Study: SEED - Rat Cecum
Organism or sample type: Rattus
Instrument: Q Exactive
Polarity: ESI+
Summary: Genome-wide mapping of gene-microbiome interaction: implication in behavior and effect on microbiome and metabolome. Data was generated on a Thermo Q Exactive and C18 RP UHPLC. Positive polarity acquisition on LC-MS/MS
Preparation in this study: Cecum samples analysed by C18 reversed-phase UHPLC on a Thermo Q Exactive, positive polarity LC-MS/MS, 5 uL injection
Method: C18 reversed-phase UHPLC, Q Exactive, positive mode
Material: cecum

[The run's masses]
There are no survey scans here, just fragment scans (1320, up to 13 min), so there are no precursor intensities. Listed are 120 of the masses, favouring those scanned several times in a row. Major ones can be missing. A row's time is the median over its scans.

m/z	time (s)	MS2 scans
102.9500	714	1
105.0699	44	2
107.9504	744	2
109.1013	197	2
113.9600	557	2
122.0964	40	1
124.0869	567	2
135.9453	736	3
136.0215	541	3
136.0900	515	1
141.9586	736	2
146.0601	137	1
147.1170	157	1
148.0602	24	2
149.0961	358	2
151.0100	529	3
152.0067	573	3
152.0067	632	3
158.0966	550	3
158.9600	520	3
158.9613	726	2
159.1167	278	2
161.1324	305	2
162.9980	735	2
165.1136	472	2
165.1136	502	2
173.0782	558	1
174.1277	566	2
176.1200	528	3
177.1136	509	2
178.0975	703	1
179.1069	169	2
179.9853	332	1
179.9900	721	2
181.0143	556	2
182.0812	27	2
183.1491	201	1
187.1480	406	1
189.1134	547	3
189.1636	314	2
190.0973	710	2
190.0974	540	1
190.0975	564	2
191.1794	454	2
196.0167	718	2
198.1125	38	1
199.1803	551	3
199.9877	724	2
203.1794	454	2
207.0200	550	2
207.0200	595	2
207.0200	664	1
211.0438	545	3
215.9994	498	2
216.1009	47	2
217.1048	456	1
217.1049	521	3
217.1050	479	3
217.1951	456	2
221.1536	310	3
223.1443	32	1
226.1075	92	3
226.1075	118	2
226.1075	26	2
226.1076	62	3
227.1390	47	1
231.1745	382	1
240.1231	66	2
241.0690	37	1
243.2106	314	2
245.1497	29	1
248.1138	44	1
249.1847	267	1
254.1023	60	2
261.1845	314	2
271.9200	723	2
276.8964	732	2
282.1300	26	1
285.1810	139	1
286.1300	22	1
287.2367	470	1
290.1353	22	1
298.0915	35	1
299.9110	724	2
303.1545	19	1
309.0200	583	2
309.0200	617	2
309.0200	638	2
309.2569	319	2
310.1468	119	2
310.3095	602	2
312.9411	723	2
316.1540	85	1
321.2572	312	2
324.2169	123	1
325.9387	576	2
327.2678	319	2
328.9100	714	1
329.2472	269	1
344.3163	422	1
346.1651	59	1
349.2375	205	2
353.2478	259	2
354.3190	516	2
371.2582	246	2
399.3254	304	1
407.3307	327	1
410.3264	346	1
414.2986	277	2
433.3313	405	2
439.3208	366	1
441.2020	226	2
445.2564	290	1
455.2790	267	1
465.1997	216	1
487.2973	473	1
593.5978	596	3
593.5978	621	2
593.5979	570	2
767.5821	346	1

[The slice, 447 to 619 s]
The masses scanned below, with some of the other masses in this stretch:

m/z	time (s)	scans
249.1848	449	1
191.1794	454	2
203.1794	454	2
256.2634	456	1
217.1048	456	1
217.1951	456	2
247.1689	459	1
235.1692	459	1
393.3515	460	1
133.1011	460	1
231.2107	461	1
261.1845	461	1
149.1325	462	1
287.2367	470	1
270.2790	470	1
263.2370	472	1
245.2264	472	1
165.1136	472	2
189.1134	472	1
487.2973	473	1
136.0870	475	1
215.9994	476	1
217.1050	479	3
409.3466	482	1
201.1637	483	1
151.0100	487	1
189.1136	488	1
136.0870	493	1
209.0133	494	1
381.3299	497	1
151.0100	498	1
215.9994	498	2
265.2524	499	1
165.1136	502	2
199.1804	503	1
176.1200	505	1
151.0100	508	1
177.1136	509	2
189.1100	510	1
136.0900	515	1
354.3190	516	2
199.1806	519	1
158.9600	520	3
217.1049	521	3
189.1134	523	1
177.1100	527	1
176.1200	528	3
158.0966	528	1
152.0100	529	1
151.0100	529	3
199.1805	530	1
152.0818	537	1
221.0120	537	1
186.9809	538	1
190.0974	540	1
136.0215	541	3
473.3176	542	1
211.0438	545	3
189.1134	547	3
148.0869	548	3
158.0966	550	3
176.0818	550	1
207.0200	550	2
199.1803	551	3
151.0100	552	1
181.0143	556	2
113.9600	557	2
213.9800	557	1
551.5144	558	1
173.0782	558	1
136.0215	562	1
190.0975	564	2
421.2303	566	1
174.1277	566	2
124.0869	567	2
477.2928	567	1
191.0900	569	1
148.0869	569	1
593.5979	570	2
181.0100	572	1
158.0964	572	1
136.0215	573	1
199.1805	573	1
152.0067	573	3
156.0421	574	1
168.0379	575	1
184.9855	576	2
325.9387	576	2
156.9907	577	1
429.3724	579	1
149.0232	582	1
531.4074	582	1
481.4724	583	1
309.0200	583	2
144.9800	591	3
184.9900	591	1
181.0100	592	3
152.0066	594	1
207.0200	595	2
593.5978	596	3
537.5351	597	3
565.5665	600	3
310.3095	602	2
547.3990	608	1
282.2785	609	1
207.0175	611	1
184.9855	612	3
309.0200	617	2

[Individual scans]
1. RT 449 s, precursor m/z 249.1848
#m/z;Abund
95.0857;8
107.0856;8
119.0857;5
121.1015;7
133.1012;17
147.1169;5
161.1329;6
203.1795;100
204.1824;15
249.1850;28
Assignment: Likely formula C16H24O2 ([M+H]+, ion C16H25O2+).
Chance of each structure for C16H24O2 [M+H]+: 6% CC1(C)CCCC2(C)C3CCOC(=O)C3=CCC12; 4% CC1=CCC2C(C)(C)CCCC23C(=O)OCCC13; 3% CC(C)C1CCC2(C)C(C)CC=C3C(=O)OC1C32; 87% other
Annotated peaks: 249.1850 C16H25O2+ (precursor); 203.1795 C15H23+ (CH2O2 lost); 161.1329 C12H17+ (C4H8O2 lost); 147.1169 C11H15+; 133.1012 C10H13+; 121.1015 C9H13+; 119.0857 C9H11+; 107.0856 C8H11+; 95.0857 C7H11+

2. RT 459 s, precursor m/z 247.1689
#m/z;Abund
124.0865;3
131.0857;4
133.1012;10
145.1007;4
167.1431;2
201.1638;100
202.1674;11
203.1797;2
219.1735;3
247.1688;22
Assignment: Composition C16H23O2+; not identified further.
Annotated peaks: 247.1688 C16H23O2+ (precursor); 201.1638 C15H21+ (CH2O2 lost); 145.1007 C11H13+; 133.1012 C10H13+; 131.0857 C10H11+

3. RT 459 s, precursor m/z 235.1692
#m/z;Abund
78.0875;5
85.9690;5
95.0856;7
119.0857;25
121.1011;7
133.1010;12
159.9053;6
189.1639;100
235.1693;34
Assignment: Composition C15H23O2+; not identified further.
Annotated peaks: 235.1693 C15H23O2+ (precursor); 189.1639 C14H21+ (CH2O2 lost); 133.1010 C10H13+; 121.1011 C9H13+; 119.0857 C9H11+; 95.0856 C7H11+

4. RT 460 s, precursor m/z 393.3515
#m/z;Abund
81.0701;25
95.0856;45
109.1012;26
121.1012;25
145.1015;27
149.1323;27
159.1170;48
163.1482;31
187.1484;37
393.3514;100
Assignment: Composition C29H45+; not identified further.
Annotated peaks: 393.3514 C29H45+ (precursor); 187.1484 C14H19+; 163.1482 C12H19+; 159.1170 C12H15+; 149.1323 C11H17+; 145.1015 C11H13+; 121.1012 C9H13+; 109.1012 C8H13+; 95.0856 C7H11+; 81.0701 C6H9+

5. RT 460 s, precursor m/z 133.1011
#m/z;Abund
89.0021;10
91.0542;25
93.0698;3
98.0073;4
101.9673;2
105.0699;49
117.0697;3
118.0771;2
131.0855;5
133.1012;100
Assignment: Composition C10H13+; not identified further.
Annotated peaks: 133.1012 C10H13+ (precursor); 117.0697 C9H9+ (CH4 lost); 105.0699 C8H9+ (C2H4 lost); 93.0698 C7H9+ (C3H4 lost); 91.0542 C7H7+ (C3H6 lost)

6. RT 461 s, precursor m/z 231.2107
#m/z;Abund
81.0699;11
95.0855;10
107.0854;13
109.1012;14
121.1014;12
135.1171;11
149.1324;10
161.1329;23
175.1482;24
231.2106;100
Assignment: Composition C17H27+; not identified further.
Annotated peaks: 231.2106 C17H27+ (precursor); 175.1482 C13H19+ (C4H8 lost); 161.1329 C12H17+ (C5H10 lost); 149.1324 C11H17+ (C6H10 lost); 135.1171 C10H15+ (C7H12 lost); 121.1014 C9H13+; 109.1012 C8H13+; 107.0854 C8H11+; 95.0855 C7H11+; 81.0699 C6H9+

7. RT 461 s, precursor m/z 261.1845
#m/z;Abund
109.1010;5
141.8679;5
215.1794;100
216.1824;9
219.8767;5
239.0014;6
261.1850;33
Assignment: Composition C17H25O2+; not identified further.
Annotated peaks: 261.1850 C17H25O2+ (precursor); 215.1794 C16H23+ (CH2O2 lost); 109.1010 C8H13+

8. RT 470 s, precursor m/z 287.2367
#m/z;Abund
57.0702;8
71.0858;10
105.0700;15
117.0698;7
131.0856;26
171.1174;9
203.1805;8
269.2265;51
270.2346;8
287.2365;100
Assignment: Composition C20H31O+; not identified further. Class: Fatty Acyls.
Annotated peaks: 287.2365 C20H31O+ (precursor); 270.2346 C20H30+•; 269.2265 C20H29+ (H2O lost); 171.1174 C13H15+; 131.0856 C10H11+; 117.0698 C9H9+; 105.0700 C8H9+; 71.0858 C5H11+; 57.0702 C4H9+

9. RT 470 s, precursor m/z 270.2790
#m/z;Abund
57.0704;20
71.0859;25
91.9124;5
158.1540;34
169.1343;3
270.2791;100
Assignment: Likely formula C17H35NO ([M+H]+, ion C17H36NO+).
Chance of each structure for C17H35NO [M+H]+: 28% N,N-bis(2-ethylhexyl)formamide, CCCCC(CC)CN(C=O)CC(CC)CCCC; 6% N,N-dioctylformamide, CCCCCCCCN(C=O)CCCCCCCC; 4% N-octylnonanamide, CCCCCCCCNC(=O)CCCCCCCC; 62% other
Annotated peaks: 270.2791 C17H36NO+ (precursor); 158.1540 C9H20NO+; 71.0859 C5H11+; 57.0704 C4H9+

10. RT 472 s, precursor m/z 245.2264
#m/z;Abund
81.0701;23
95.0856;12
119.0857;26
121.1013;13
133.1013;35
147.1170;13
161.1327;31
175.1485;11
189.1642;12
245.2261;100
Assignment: Composition C18H29+; not identified further.
Annotated peaks: 245.2261 C18H29+ (precursor); 189.1642 C14H21+ (C4H8 lost); 175.1485 C13H19+ (C5H10 lost); 161.1327 C12H17+ (C6H12 lost); 147.1170 C11H15+ (C7H14 lost); 133.1013 C10H13+; 121.1013 C9H13+; 119.0857 C9H11+; 95.0856 C7H11+; 81.0701 C6H9+

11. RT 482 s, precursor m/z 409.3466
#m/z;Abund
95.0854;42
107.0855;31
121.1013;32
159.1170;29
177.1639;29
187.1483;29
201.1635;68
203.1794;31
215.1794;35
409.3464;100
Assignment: Composition C29H45O+; not identified further.
Annotated peaks: 409.3464 C29H45O+ (precursor); 215.1794 C16H23+; 203.1794 C15H23+; 201.1635 C15H21+; 187.1483 C14H19+; 177.1639 C13H21+; 159.1170 C12H15+; 121.1013 C9H13+; 107.0855 C8H11+; 95.0854 C7H11+

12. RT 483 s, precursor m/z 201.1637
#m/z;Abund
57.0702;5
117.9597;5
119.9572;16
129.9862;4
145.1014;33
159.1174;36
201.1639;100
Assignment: Composition C15H21+; not identified further.
Annotated peaks: 201.1639 C15H21+ (precursor); 159.1174 C12H15+ (C3H6 lost); 145.1014 C11H13+ (C4H8 lost); 57.0702 C4H9+

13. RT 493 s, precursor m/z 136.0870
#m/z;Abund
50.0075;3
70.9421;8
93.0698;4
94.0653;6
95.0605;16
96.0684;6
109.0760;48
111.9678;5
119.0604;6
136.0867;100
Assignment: Composition C7H10N3+; not identified further.
Annotated peaks: 136.0867 C7H10N3+ (precursor); 119.0604 C7H7N2+ (NH3 lost); 109.0760 C6H9N2+ (HCN lost); 95.0605 C5H7N2+ (C2H3N lost); 94.0653 C6H8N+ (CH2N2 lost)

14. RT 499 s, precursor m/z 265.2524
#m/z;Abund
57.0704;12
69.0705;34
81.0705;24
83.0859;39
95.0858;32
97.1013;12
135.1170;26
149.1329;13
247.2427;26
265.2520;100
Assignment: Composition C18H33O+; not identified further. Class: Fatty Acyls.
Annotated peaks: 265.2520 C18H33O+ (precursor); 247.2427 C18H31+ (H2O lost); 149.1329 C11H17+; 135.1170 C10H15+; 97.1013 C7H13+; 95.0858 C7H11+; 83.0859 C6H11+; 81.0705 C6H9+; 69.0705 C5H9+; 57.0704 C4H9+

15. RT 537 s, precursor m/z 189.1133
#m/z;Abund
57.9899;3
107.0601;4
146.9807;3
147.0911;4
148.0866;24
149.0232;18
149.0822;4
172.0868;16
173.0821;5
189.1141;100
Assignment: Composition C10H13N4+; not identified further.
Annotated peaks: 189.1141 C10H13N4+ (precursor); 173.0821 C9H9N4+ (CH4 lost); 172.0868 C10H10N3+ (NH3 lost); 149.0822 C7H9N4+ (C3H4 lost); 148.0866 C8H10N3+ (C2H3N lost); 147.0911 C9H11N2+ (CH2N2 lost); 107.0601 C6H7N2+ (C4H6N2 lost)

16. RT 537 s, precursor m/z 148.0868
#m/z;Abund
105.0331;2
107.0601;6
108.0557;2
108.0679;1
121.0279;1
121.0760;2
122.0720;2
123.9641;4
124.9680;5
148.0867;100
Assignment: Composition C8H10N3+; not identified further.
Annotated peaks: 148.0867 C8H10N3+ (precursor); 122.0720 C6H8N3+ (C2H2 lost); 121.0760 C7H9N2+ (HCN lost); 108.0679 C6H8N2+•; 108.0557 C5H6N3+ (C3H4 lost); 107.0601 C6H7N2+ (C2H3N lost); 105.0331 C5H3N3+•

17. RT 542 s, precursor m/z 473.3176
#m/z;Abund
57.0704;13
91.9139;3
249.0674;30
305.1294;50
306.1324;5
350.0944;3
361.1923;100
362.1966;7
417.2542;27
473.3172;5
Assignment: Likely formula C29H45O3P ([M+H]+, ion C29H46O3P+). Class: Benzene and substituted derivatives.
Chance of each structure for C29H45O3P [M+H]+: 25% CC(C)(C)c1ccc(OP(C)(=O)Oc2ccc(C(C)(C)C)cc2C(C)(C)C)c(C(C)(C)C)c1; 14% bis(2,4-ditert-butylphenyl) methyl phosphite, COP(Oc1ccc(C(C)(C)C)cc1C(C)(C)C)Oc1ccc(C(C)(C)C)cc1C(C)(C)C; 11% Cc1cc(C(C)(C)C)c(OP(O)Oc2ccc(C(C)(C)C)cc2C(C)(C)C)c(C(C)(C)C)c1; 50% other
Annotated peaks: 473.3172 C29H46O3P+ (precursor); 417.2542 C25H38O3P+ (C4H8 lost); 361.1923 C21H30O3P+; 305.1294 C17H22O3P+; 249.0674 C13H14O3P+; 57.0704 C4H9+

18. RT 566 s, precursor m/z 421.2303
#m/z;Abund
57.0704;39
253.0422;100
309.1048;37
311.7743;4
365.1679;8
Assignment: Candidate ion formulas, none certain: C26H33N2OS+ 0.33. Small ions: 57.0704 C4H9+.

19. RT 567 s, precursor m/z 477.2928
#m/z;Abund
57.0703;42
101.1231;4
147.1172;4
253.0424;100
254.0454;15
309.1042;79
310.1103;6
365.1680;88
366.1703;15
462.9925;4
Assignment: Ion formula probably C28H43FO3P+.
Chance of each structure for C28H42FO3P [M+H]+: 49% CC(C)(C)c1ccc(OP(=O)(F)Oc2ccc(C(C)(C)C)cc2C(C)(C)C)c(C(C)(C)C)c1; 51% other
Annotated peaks: 365.1680 C20H27FO3P+; 309.1042 C16H19FO3P+; 253.0424 C12H11FO3P+; 57.0703 C4H9+

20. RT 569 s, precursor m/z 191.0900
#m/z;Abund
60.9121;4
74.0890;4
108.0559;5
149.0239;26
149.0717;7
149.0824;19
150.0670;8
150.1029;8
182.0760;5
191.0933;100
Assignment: Small ions: 149.0824 C7H9N4+, 108.0559 C5H6N3+.

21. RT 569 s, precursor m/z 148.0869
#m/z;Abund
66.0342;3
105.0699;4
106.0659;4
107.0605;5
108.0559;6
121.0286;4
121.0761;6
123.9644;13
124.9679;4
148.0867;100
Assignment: Composition C8H10N3+; not identified further.

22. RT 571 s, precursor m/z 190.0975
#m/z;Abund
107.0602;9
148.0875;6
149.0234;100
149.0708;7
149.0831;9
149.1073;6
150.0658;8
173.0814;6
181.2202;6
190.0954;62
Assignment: Small ions: 107.0602 C6H7N2+.

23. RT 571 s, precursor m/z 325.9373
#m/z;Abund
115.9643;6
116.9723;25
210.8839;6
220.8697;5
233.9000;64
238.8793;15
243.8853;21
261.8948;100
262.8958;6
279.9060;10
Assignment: Reads as inorganic or metal-containing ion.

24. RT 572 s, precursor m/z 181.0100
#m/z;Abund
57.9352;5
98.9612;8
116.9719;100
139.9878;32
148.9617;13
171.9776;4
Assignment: Reads as inorganic or metal-containing ion.

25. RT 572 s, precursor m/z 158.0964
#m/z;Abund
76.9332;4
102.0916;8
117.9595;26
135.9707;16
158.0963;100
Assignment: Reads as inorganic or metal-containing ion. A better scan would help confirm this.

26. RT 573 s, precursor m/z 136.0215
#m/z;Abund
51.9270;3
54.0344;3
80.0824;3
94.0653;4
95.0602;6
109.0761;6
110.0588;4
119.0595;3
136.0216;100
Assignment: Ion formula probably C7H6NS+. A better scan would help confirm this.

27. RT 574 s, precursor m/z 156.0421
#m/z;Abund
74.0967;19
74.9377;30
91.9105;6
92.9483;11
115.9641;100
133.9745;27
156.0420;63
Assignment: Reads as inorganic or metal-containing ion.

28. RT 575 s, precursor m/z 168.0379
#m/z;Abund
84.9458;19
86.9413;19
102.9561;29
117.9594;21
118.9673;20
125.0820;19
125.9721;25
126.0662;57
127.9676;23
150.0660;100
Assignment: Reads as inorganic or metal-containing ion. A better scan would help confirm this.

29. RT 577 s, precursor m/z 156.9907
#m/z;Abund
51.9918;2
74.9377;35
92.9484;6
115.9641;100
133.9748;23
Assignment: Reads as inorganic or metal-containing ion.

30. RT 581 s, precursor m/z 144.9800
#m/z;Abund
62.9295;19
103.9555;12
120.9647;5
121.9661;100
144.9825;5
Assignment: Reads as inorganic or metal-containing ion. A better scan would help confirm this.

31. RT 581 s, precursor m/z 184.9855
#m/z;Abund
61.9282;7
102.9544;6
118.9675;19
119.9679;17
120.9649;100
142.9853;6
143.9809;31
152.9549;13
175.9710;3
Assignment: Reads as inorganic or metal-containing ion.

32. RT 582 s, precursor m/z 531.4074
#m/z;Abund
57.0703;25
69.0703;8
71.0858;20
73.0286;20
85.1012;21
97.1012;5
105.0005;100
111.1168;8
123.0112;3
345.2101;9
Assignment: Likely CCCCCCCCCCCCOC(=O)CCSCCC(=O)OCCCCCCC(O)CCCCC or a close isomer (C30H58O5S, [M+H]+). Class: Carboxylic acids and derivatives.
Annotated peaks: 345.2101 C18H33O4S+; 111.1168 C8H15+; 105.0005 C3H5O2S+; 97.1012 C7H13+; 85.1012 C6H13+; 73.0286 C3H5O2+; 71.0858 C5H11+; 69.0703 C5H9+; 57.0703 C4H9+

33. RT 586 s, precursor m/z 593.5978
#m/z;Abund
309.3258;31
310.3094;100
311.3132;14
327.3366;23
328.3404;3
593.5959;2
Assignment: Likely CCCCCCCCCCCCCCCCCC(=O)NCCNC(=O)CCCCCCCCCCCCCCCCC or a close isomer (C38H76N2O2, [M+H]+). Class: Fatty Acyls.
Annotated peaks: 593.5959 C38H77N2O2+ (precursor); 327.3366 C20H43N2O+; 310.3094 C20H40NO+; 309.3258 C20H41N2+

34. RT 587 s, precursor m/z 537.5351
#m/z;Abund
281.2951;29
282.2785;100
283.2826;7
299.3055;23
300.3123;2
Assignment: Tentatively N-[2-(hexadecanoylamino)ethyl]hexadecanamide, CCCCCCCCCCCCCCCC(=O)NCCNC(=O)CCCCCCCCCCCCCCC or a related isomer (C34H68N2O2, [M+H]+). Class: Fatty Acyls.
Annotated peaks: 299.3055 C18H39N2O+; 282.2785 C18H36NO+; 281.2951 C18H37N2+

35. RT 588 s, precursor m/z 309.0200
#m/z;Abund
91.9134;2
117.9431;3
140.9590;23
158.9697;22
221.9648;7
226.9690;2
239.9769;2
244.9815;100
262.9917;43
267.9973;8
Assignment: Reads as inorganic or metal-containing ion.

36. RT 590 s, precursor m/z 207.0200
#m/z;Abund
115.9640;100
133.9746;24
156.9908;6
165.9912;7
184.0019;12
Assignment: Reads as inorganic or metal-containing ion. A better scan would help confirm this.

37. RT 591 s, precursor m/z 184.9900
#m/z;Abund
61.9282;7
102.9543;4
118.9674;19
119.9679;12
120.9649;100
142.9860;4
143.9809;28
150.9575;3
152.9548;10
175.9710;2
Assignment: Reads as inorganic or metal-containing ion.

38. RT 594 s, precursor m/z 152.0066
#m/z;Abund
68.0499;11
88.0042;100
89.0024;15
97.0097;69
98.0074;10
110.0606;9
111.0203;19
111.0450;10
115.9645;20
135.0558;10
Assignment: No confident match or formula.

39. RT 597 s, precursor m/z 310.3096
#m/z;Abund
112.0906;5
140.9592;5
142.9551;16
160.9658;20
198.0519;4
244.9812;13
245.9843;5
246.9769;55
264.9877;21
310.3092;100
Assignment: Composition C20H40NO+; not identified further. Possibly formed in the source. Some main peaks are unassigned, so the spectrum may be mixed.

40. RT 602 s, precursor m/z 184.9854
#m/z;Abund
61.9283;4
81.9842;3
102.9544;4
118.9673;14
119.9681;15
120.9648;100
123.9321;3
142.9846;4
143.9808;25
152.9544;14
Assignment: Reads as inorganic or metal-containing ion.

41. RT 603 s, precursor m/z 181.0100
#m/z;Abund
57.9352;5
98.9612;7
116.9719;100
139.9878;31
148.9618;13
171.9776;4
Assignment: Reads as inorganic or metal-containing ion.

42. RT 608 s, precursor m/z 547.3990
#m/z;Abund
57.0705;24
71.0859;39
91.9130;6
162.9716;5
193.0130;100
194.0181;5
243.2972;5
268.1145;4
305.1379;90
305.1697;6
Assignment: Likely formula C33H54O6 ([M+H]+, ion C33H55O6+). Class: Benzene and substituted derivatives.
Annotated peaks: 305.1379 C17H21O5+; 193.0130 C9H5O5+; 71.0859 C5H11+; 57.0705 C4H9+

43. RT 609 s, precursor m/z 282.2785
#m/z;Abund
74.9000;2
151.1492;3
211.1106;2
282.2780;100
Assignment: Ion formula probably C18H36NO+. A better scan would help confirm this.

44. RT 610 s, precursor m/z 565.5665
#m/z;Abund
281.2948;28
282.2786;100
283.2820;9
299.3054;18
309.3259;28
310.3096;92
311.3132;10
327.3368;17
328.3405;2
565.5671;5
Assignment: Likely N-[2-(hexadecanoylamino)ethyl]octadecanamide, CCCCCCCCCCCCCCCCCC(=O)NCCNC(=O)CCCCCCCCCCCCCCC or a close isomer (C36H72N2O2, [M+H]+). Class: Fatty Acyls.
Annotated peaks: 565.5671 C36H73N2O2+ (precursor); 327.3368 C20H43N2O+; 310.3096 C20H40NO+; 309.3259 C20H41N2+; 299.3054 C18H39N2O+; 282.2786 C18H36NO+; 281.2948 C18H37N2+

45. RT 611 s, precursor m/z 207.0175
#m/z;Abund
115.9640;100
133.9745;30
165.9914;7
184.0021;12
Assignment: Reads as inorganic or metal-containing ion.

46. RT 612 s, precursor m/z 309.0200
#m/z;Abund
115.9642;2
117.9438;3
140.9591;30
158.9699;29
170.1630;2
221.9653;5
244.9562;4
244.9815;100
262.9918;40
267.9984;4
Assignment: Reads as inorganic or metal-containing ion.

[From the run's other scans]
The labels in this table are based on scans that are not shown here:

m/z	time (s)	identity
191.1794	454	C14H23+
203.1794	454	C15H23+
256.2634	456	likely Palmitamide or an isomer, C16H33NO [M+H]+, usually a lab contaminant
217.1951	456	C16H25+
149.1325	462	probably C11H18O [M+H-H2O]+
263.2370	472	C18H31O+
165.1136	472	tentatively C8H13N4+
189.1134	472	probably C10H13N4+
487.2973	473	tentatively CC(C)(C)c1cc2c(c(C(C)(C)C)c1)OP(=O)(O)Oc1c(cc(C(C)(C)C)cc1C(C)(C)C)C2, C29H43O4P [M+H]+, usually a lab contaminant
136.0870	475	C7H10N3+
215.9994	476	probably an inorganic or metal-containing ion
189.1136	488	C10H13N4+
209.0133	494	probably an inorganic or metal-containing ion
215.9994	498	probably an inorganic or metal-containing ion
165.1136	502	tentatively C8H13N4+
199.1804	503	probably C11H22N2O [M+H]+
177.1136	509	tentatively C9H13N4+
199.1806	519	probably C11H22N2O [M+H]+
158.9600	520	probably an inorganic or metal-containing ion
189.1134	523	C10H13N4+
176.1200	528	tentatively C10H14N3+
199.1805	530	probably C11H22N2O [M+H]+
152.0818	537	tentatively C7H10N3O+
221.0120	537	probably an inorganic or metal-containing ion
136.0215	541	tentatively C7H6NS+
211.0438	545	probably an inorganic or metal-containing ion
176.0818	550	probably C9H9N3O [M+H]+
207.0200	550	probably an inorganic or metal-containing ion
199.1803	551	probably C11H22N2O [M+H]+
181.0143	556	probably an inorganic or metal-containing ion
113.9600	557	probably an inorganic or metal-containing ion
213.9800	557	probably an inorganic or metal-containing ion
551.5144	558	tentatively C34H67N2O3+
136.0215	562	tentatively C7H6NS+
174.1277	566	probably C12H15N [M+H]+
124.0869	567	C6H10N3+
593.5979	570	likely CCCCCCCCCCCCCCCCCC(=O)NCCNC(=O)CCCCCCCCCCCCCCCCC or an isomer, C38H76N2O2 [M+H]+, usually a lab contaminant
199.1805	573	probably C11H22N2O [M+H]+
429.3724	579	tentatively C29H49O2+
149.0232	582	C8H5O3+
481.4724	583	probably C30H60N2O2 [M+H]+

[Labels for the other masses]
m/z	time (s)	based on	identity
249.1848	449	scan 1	probably C16H24O2 [M+H]+
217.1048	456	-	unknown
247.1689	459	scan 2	C16H23O2+
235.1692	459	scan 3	C15H23O2+
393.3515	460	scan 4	C29H45+
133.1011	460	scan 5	C10H13+
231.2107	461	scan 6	C17H27+
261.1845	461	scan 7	C17H25O2+
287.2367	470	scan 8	C20H31O+
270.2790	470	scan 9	probably C17H35NO [M+H]+
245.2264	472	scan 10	C18H29+
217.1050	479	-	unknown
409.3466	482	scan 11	C29H45O+
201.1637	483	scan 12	C15H21+
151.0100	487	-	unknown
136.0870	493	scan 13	C7H10N3+
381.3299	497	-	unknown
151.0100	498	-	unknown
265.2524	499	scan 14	C18H33O+
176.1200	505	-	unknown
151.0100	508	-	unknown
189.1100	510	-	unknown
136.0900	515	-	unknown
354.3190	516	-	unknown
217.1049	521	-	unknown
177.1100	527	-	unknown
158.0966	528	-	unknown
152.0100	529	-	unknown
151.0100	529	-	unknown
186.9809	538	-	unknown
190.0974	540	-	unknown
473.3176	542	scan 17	probably C29H45O3P [M+H]+
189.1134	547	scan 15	C10H13N4+
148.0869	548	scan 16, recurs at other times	C8H10N3+ (perhaps background, or a peak's tail)
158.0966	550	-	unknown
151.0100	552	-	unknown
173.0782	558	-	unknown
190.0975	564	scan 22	unknown
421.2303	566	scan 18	unknown
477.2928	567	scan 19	tentatively C28H43FO3P+
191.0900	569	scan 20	unknown
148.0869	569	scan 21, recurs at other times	probably C8H10N3+ (perhaps background, or a peak's tail)
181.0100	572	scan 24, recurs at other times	probably an inorganic or metal-containing ion (perhaps background, or a peak's tail)
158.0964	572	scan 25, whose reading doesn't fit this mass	unknown
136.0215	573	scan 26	tentatively C7H6NS+
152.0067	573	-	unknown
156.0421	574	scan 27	probably an inorganic or metal-containing ion
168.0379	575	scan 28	probably an inorganic or metal-containing ion
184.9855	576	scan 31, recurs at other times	probably an inorganic or metal-containing ion (perhaps background, or a peak's tail)
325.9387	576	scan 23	probably an inorganic or metal-containing ion
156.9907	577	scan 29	probably an inorganic or metal-containing ion
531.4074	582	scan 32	likely CCCCCCCCCCCCOC(=O)CCSCCC(=O)OCCCCCCC(O)CCCCC or an isomer, C30H58O5S [M+H]+, usually a lab contaminant
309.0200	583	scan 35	probably an inorganic or metal-containing ion
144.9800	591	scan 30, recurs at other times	probably an inorganic or metal-containing ion (perhaps background, or a peak's tail)
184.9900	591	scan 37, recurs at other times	probably an inorganic or metal-containing ion (perhaps background, or a peak's tail)
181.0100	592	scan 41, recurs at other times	probably an inorganic or metal-containing ion (perhaps background, or a peak's tail)
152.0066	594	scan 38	unknown
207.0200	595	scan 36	probably an inorganic or metal-containing ion
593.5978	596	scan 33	likely CCCCCCCCCCCCCCCCCC(=O)NCCNC(=O)CCCCCCCCCCCCCCCCC or an isomer, C38H76N2O2 [M+H]+, usually a lab contaminant
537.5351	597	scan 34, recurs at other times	tentatively N-[2-(hexadecanoylamino)ethyl]hexadecanamide or an isomer, C34H68N2O2 [M+H]+, usually a lab contaminant (perhaps background, or a peak's tail)
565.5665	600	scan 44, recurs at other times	likely N-[2-(hexadecanoylamino)ethyl]octadecanamide or an isomer, C36H72N2O2 [M+H]+, usually a lab contaminant (perhaps background, or a peak's tail)
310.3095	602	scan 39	probably C20H40NO+ (the spectrum may be mixed)
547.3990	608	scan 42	probably C33H54O6 [M+H]+
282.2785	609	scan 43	tentatively C18H36NO+
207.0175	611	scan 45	probably an inorganic or metal-containing ion
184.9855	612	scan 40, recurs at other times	probably an inorganic or metal-containing ion (perhaps background, or a peak's tail)
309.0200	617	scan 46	probably an inorganic or metal-containing ion